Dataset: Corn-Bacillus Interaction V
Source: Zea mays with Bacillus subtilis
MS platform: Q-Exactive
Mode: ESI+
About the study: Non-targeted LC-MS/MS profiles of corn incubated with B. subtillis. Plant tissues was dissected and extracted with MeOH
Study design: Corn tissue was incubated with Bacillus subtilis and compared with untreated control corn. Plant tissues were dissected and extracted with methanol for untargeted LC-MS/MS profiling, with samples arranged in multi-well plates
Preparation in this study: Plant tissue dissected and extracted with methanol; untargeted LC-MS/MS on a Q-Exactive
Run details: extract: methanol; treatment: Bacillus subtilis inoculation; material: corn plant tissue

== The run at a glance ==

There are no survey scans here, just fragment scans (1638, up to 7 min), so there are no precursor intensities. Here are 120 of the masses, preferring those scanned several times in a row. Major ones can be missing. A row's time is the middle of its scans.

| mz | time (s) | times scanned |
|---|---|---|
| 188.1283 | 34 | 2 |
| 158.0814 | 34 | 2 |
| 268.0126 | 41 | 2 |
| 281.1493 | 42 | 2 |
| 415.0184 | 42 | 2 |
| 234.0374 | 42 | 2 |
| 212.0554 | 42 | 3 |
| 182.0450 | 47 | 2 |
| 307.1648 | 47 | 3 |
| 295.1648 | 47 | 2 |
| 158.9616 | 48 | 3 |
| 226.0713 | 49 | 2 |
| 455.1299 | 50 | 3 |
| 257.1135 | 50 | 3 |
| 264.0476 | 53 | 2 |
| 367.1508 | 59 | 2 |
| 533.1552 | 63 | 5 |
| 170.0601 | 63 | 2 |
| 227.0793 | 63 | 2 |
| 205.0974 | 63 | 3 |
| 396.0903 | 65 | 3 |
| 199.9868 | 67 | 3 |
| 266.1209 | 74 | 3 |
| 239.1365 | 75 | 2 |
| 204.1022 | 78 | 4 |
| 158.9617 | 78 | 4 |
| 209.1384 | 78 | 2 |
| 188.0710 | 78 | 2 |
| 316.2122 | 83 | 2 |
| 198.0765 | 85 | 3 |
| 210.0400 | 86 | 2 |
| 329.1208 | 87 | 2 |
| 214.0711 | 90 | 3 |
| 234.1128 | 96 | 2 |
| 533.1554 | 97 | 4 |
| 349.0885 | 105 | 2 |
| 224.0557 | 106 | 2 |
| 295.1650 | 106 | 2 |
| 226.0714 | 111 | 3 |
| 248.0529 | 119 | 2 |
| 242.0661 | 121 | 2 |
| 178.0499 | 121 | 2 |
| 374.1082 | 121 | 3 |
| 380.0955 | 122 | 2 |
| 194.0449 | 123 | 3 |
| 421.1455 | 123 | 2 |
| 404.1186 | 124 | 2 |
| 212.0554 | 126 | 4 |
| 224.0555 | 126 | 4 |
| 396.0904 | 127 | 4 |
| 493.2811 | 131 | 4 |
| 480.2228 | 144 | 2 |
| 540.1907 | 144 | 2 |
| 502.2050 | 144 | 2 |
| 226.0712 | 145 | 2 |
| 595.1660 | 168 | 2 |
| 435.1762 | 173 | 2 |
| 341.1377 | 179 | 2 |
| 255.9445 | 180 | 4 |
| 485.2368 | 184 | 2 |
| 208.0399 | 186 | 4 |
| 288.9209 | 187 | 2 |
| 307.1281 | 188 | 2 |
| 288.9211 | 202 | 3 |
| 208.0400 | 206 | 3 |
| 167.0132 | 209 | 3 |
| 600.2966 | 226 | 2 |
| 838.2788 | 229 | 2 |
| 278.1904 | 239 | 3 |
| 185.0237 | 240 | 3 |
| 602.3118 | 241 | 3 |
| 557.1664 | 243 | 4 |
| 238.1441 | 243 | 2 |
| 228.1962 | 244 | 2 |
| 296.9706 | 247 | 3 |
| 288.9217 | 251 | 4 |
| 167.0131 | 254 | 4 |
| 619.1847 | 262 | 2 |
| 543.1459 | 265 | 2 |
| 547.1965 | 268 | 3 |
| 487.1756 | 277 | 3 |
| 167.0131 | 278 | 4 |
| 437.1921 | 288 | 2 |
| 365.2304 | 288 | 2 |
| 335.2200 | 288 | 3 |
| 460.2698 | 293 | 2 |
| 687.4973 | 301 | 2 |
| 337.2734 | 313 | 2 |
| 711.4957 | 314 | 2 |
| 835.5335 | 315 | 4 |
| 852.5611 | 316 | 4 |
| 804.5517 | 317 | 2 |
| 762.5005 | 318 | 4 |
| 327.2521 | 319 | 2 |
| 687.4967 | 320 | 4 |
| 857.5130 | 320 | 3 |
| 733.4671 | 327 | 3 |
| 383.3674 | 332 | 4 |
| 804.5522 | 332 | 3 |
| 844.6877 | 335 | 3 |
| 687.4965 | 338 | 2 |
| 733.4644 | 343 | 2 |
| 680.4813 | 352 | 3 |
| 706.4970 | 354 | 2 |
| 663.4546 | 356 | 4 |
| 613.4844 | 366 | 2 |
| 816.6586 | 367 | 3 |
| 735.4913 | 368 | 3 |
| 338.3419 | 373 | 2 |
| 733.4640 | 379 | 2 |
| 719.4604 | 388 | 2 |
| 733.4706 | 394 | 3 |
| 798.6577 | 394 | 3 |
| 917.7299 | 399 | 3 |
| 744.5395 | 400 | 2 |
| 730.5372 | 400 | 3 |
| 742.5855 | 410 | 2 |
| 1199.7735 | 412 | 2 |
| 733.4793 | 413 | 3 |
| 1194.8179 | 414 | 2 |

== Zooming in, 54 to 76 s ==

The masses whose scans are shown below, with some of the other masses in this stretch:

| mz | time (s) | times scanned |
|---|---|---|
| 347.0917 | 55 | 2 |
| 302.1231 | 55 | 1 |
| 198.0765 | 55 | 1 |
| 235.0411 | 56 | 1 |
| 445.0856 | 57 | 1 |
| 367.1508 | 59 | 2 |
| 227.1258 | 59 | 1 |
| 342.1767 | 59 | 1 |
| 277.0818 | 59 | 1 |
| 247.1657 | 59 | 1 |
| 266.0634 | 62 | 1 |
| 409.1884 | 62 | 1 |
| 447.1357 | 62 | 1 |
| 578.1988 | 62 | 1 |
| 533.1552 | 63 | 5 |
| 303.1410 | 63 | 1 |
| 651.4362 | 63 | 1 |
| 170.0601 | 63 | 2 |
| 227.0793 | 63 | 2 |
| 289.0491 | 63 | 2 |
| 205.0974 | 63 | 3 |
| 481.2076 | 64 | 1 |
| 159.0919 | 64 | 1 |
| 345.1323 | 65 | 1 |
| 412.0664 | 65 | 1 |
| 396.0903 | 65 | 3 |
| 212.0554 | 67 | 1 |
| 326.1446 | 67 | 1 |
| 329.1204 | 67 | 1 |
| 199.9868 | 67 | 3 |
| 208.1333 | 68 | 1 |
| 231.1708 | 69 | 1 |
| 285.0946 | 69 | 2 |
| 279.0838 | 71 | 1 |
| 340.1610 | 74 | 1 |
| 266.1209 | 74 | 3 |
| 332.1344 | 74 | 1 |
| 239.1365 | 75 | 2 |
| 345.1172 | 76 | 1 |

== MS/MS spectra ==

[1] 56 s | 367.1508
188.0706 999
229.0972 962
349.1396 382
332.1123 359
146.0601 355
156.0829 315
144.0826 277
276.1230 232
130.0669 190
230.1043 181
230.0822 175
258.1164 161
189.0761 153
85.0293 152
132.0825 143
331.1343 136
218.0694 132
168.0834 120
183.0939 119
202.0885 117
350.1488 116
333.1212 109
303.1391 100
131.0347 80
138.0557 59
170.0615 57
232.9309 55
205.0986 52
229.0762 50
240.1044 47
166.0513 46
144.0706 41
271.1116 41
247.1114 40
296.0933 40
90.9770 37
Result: [M+H]+ of C17H22N2O7; probably 1-beta-D-Glucopyranosyl-L-tryptophan, NC(Cc1cn(C2OC(CO)C(O)C(O)C2O)c2ccccc12)C(=O)O or a near isomer.
Fragment ions: 350.1488: C17H22N2O6+•; 349.1396: C17H21N2O6+ (H2O lost); 333.1212: C17H19NO6+•; 332.1123: C17H18NO6+ (H2O + NH3 lost); 276.1230: C15H18NO4+ (C2H5NO3 lost); 230.1043: C13H14N2O2+•; 230.0822: C13H12NO3+; 229.0972: C13H13N2O2+; 218.0694: C11H10N2O3+•; 188.0706: C11H10NO2+; 146.0601: C9H8NO+; 138.0557: C7H8NO2+; 131.0347: C5H7O4+; 85.0293: C4H5O2+

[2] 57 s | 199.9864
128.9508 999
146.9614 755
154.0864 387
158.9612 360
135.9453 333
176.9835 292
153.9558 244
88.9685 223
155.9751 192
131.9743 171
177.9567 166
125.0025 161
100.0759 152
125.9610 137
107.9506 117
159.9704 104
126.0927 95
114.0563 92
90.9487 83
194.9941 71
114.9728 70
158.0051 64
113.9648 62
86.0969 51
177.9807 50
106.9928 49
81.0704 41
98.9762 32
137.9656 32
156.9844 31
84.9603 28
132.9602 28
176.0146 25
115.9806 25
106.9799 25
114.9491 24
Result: Reads as inorganic or metal-containing ion.

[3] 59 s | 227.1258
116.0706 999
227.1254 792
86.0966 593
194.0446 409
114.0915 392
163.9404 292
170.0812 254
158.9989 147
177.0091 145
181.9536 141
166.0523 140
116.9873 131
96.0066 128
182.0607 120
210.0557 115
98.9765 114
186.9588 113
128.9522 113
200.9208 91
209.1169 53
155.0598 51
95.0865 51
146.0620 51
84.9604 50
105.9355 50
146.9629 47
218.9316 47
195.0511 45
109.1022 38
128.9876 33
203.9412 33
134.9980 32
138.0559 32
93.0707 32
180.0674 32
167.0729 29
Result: By mass alone: 86.0966 C5H12N+. Commonly read as 86.0966 (leucine or isoleucine immonium), though other structures fit. No confident formula. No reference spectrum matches.

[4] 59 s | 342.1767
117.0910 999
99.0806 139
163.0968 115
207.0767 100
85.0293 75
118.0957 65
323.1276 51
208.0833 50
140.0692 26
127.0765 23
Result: C13H28NO9+; most likely C13H24O9 as [M+NH4]+. No structure assigned. A better scan would help confirm this.
Fragment ions: 163.0968: C7H15O4+; 117.0910: C6H13O2+; 99.0806: C6H11O+; 85.0293: C4H5O2+

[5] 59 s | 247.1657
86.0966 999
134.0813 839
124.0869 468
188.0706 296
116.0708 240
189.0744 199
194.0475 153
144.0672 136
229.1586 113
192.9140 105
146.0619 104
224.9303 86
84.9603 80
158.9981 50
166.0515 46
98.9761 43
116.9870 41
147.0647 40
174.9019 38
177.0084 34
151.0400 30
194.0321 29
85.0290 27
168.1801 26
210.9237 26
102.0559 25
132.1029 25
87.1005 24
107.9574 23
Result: The ion is C11H23N2O4+. Another ion of the same compound would help confirm this.
Fragment ions: 134.0813: C5H12NO3+; 116.0708: C5H10NO2+; 86.0966: C5H12N+

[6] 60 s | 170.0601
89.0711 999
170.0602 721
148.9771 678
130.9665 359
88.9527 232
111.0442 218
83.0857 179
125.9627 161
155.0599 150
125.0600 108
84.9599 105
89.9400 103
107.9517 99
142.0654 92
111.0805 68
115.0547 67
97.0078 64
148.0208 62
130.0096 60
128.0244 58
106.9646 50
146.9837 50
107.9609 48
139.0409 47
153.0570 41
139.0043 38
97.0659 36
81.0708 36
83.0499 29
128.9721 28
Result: The ion is C11H8NO+. Another ion of the same compound would help confirm this. Some main peaks are unassigned, so the spectrum may be mixed.

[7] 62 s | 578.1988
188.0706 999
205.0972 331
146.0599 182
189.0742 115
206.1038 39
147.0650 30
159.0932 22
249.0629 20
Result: No confident formula. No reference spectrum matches.

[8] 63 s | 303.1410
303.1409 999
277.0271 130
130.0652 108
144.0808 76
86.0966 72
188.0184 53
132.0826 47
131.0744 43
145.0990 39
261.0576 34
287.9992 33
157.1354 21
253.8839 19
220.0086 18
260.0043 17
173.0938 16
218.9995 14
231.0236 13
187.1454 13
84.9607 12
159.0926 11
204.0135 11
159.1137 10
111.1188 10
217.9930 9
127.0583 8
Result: By mass alone: 144.0808 C10H10N+, 130.0652 C9H8N+, 86.0966 C5H12N+. Commonly read as 130.0652 (indole methylene), 86.0966 (leucine or isoleucine immonium), though other structures fit. No confident formula. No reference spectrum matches.

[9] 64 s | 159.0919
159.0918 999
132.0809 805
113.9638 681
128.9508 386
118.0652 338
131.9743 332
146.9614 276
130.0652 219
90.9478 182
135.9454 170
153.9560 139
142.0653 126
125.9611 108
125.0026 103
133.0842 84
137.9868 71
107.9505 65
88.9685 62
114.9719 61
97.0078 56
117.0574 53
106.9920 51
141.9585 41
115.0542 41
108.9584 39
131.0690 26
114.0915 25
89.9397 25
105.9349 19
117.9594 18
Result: The ion is C10H11N2+.

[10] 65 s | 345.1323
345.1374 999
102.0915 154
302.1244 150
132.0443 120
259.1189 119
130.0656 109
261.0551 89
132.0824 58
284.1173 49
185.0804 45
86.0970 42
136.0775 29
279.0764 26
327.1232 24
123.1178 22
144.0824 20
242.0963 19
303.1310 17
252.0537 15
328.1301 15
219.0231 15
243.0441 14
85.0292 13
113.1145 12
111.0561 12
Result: By mass alone: 130.0656 C9H8N+, 111.0561 C5H7N2O+, 102.0915 C5H12NO+, 86.0970 C5H12N+, 85.0292 C4H5O2+. Commonly read as 130.0656 (indole methylene), 86.0970 (leucine or isoleucine immonium), though other structures fit. No confident formula. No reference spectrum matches.

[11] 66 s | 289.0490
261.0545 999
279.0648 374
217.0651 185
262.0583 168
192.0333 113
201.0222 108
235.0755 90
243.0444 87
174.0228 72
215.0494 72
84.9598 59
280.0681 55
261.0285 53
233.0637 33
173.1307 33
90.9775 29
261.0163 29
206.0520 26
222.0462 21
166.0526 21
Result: Reads as iron adduct ion (FeC12H18O3Na+). A better scan would help confirm this.

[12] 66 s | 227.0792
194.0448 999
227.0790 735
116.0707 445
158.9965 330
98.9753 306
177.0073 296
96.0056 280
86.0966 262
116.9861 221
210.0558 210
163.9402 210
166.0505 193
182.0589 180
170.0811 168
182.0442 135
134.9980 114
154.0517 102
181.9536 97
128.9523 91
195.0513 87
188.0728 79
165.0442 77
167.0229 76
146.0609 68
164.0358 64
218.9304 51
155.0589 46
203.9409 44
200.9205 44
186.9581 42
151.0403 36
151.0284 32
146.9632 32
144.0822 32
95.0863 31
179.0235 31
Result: Likely Tryptophan, NC(Cc1c[nH]c2ccccc12)C(=O)O (C11H12N2O2, [M+Na]+). Another ion of the same compound would help confirm this.
Fragment ions: 227.0790: C11H12N2NaO2+ precursor; 182.0442: C9H7N2NaO+•; 170.0811: C9H11N2Na+•; 166.0505: C9H7N2Na+•; 155.0589: C8H8N2Na+ (C3H4O2 lost); 154.0517: C10H6N2+•; 146.0609: C9H8NO+ (C2H4NNaO lost); 116.0707: C5H10NO2+; 96.0056: C2H3NNaO2+

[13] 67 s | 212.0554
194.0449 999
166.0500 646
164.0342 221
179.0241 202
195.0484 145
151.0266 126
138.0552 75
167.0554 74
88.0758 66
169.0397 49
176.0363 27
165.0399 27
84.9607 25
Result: Likely DIMBOA, COc1ccc2c(c1)OC(O)C(=O)N2O (C9H9NO5, [M+H]+).
Ranked candidates for C9H9NO5 [M+H]+: 0.79 DIMBOA, COc1ccc2c(c1)OC(O)C(=O)N2O; 0.21 something else
Fragment ions: 194.0449: C9H8NO4+ (H2O lost); 166.0500: C8H8NO3+ (CH2O2 lost); 164.0342: C8H6NO3+ (CH4O2 lost); 151.0266: C7H5NO3+•; 138.0552: C7H8NO2+ (C2H2O3 lost)

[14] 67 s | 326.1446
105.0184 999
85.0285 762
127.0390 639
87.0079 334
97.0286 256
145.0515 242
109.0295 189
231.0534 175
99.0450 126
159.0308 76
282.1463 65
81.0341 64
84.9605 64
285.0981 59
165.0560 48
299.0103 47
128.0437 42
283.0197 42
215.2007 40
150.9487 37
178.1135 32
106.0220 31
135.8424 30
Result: The ion is C12H24NO9+. Likely class: Organooxygen compounds.
Fragment ions: 127.0390: C6H7O3+; 105.0184: C3H5O4+; 99.0450: C5H7O2+; 97.0286: C5H5O2+; 87.0079: C3H3O3+; 85.0285: C4H5O2+; 81.0341: C5H5O+

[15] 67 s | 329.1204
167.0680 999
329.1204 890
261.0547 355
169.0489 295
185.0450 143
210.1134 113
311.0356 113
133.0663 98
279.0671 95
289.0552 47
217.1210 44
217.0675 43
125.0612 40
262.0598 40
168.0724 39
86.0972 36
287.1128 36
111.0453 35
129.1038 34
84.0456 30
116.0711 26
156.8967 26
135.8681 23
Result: C13H22NaO8+; most likely C13H22O8 as [M+Na]+. No structure assigned.
Fragment ions: 329.1204: C13H22NaO8+ precursor; 217.1210: C12H18NaO2+; 217.0675: C7H14NaO6+; 185.0450: C8H9O5+; 169.0489: C8H9O4+; 167.0680: C7H12NaO3+

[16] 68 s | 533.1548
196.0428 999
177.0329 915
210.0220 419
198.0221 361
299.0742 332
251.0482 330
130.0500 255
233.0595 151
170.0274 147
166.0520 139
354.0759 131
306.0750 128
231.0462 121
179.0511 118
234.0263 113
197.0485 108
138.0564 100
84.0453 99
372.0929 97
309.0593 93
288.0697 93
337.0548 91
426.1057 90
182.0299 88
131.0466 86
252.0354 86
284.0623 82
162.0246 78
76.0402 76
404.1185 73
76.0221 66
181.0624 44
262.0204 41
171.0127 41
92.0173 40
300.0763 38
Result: C20H29N4O11S+; most likely C20H28N4O11S as [M+H]+. No structure assigned.
Fragment ions: 426.1057: C15H24NO11S+; 404.1185: C16H22NO11+; 372.0929: C15H18NO10+; 354.0759: C14H16N3O6S+; 299.0742: C17H15O3S+; 288.0697: C15H14NO3S+; 284.0623: C8H14NO10+; 262.0204: C8H8NO9+; 252.0354: C7H10NO9+; 231.0462: C4H11N2O9+; 210.0220: C9H8NO3S+; 198.0221: C8H8NO3S+; 196.0428: C9H10NO2S+; 182.0299: C4H8NO7+; 179.0511: C8H9N3S+•; 170.0274: C7H8NO2S+; 130.0500: C5H8NO3+; 92.0173: C2H6NOS+; 84.0453: C4H6NO+; 76.0402: C2H6NO2+; 76.0221: C2H6NS+

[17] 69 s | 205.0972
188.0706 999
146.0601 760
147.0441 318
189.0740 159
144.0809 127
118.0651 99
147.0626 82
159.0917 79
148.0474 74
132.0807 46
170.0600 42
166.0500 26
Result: Appears at about the same time as scan 12, and together they fit one molecule, C11H12N2O2, as [M+Na]+ there and [M+H]+ here. Level 2: Tryptophan | C11H12N2O2 | [M+H]+ | NC(Cc1c[nH]c2ccccc12)C(=O)O The isomer O=C(O)CNCc1c[nH]c2ccccc12 fits about as well.
Fragment ions: 188.0706: C11H10NO2+ (NH3 lost); 170.0600: C11H8NO+ (H2O + NH3 lost); 159.0917: C10H11N2+ (CH2O2 lost); 146.0601: C9H8NO+ (C2H5NO lost); 144.0809: C10H10N+ (CH3NO2 lost); 132.0807: C9H10N+ (C2H3NO2 lost); 118.0651: C8H8N+ (C3H5NO2 lost)

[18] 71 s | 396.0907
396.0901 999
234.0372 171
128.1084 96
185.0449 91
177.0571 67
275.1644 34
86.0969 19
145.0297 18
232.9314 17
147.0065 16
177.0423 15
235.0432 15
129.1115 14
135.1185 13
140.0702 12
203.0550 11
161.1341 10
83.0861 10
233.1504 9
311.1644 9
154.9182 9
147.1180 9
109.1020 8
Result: [M+Na]+ of C15H19NO10; a weak lead is DIMBOA + O-Hex, COc1ccc2c(c1)OC(OC1OC(CO)C(O)C(O)C1O)C(=O)N2O or something close to it.
Fragment ions: 396.0901: C15H19NNaO10+ precursor; 234.0372: C9H9NNaO5+; 203.0550: C8H11O6+; 185.0449: C8H9O5+; 177.0571: C13H7N+•; 140.0702: C7H10NO2+; 109.1020: C8H13+; 86.0969: C5H12N+; 83.0861: C6H11+

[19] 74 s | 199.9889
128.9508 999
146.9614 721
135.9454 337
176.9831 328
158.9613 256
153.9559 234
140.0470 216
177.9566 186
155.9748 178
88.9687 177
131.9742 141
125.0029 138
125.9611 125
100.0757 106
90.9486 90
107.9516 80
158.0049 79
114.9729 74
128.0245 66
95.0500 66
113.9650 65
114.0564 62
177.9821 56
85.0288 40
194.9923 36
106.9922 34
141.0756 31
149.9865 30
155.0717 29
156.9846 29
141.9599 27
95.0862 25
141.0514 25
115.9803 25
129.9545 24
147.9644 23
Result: Reads as inorganic or metal-containing ion.

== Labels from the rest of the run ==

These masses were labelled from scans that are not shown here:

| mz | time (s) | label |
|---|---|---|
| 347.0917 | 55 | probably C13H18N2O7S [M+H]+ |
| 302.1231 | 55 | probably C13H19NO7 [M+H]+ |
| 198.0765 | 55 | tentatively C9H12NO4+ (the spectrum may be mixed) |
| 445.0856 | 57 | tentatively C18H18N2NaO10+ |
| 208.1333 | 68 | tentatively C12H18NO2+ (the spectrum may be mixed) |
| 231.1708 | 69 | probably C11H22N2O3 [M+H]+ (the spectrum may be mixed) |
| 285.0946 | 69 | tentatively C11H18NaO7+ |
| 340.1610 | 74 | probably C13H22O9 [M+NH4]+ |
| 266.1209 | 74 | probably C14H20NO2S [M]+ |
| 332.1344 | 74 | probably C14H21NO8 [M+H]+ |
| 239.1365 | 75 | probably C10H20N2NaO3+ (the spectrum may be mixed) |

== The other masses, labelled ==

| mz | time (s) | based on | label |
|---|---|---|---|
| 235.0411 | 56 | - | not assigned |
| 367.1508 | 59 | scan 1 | likely 1-beta-D-Glucopyranosyl-L-tryptophan or an isomer, C17H22N2O7 [M+H]+ |
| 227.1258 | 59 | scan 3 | not assigned |
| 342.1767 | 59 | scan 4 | probably C13H24O9 [M+NH4]+ |
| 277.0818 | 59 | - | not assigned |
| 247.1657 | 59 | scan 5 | probably C11H23N2O4+ |
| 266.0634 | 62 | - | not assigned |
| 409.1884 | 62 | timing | probably [2M+H]+ of the molecule that gives 205.0974 (putatively Tryptophan or an isomer) |
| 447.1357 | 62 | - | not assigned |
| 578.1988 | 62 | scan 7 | not assigned |
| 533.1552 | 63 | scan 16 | probably C20H28N4O11S [M+H]+ |
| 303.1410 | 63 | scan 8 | not assigned |
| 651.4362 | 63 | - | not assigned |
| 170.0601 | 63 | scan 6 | probably C11H8NO+ (the spectrum may be mixed) |
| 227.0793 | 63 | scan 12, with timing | probably [M+Na]+ of the molecule that gives 205.0974 (putatively Tryptophan or an isomer) |
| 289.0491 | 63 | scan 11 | probably an iron adduct ion |
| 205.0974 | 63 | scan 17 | putatively Tryptophan or an isomer, C11H12N2O2 [M+H]+ |
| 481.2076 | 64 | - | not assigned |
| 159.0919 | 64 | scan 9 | probably C10H11N2+ |
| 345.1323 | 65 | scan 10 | not assigned |
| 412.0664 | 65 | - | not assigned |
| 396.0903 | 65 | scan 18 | tentatively DIMBOA + O-Hex or an isomer, C15H19NO10 [M+Na]+ |
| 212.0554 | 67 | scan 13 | likely DIMBOA, C9H9NO5 [M+H]+ |
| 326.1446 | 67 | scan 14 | C12H24NO9+ |
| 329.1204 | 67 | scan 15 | probably C13H22O8 [M+Na]+ |
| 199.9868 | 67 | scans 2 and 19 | probably an inorganic or metal-containing ion |
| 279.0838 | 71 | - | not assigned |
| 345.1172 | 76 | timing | probably [M+Na]+ of the molecule that gives 340.1610 (C13H22O9) |

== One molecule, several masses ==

- At 63 s, 3 masses probably come from one molecule, putatively Tryptophan or an isomer (C11H12N2O2): 205.0974 [M+H]+, 227.0793 [M+Na]+ and 409.1884 [2M+H]+.
- At 74 s, 2 masses probably come from one molecule, C13H22O9: 340.1610 [M+NH4]+ and 345.1172 [M+Na]+.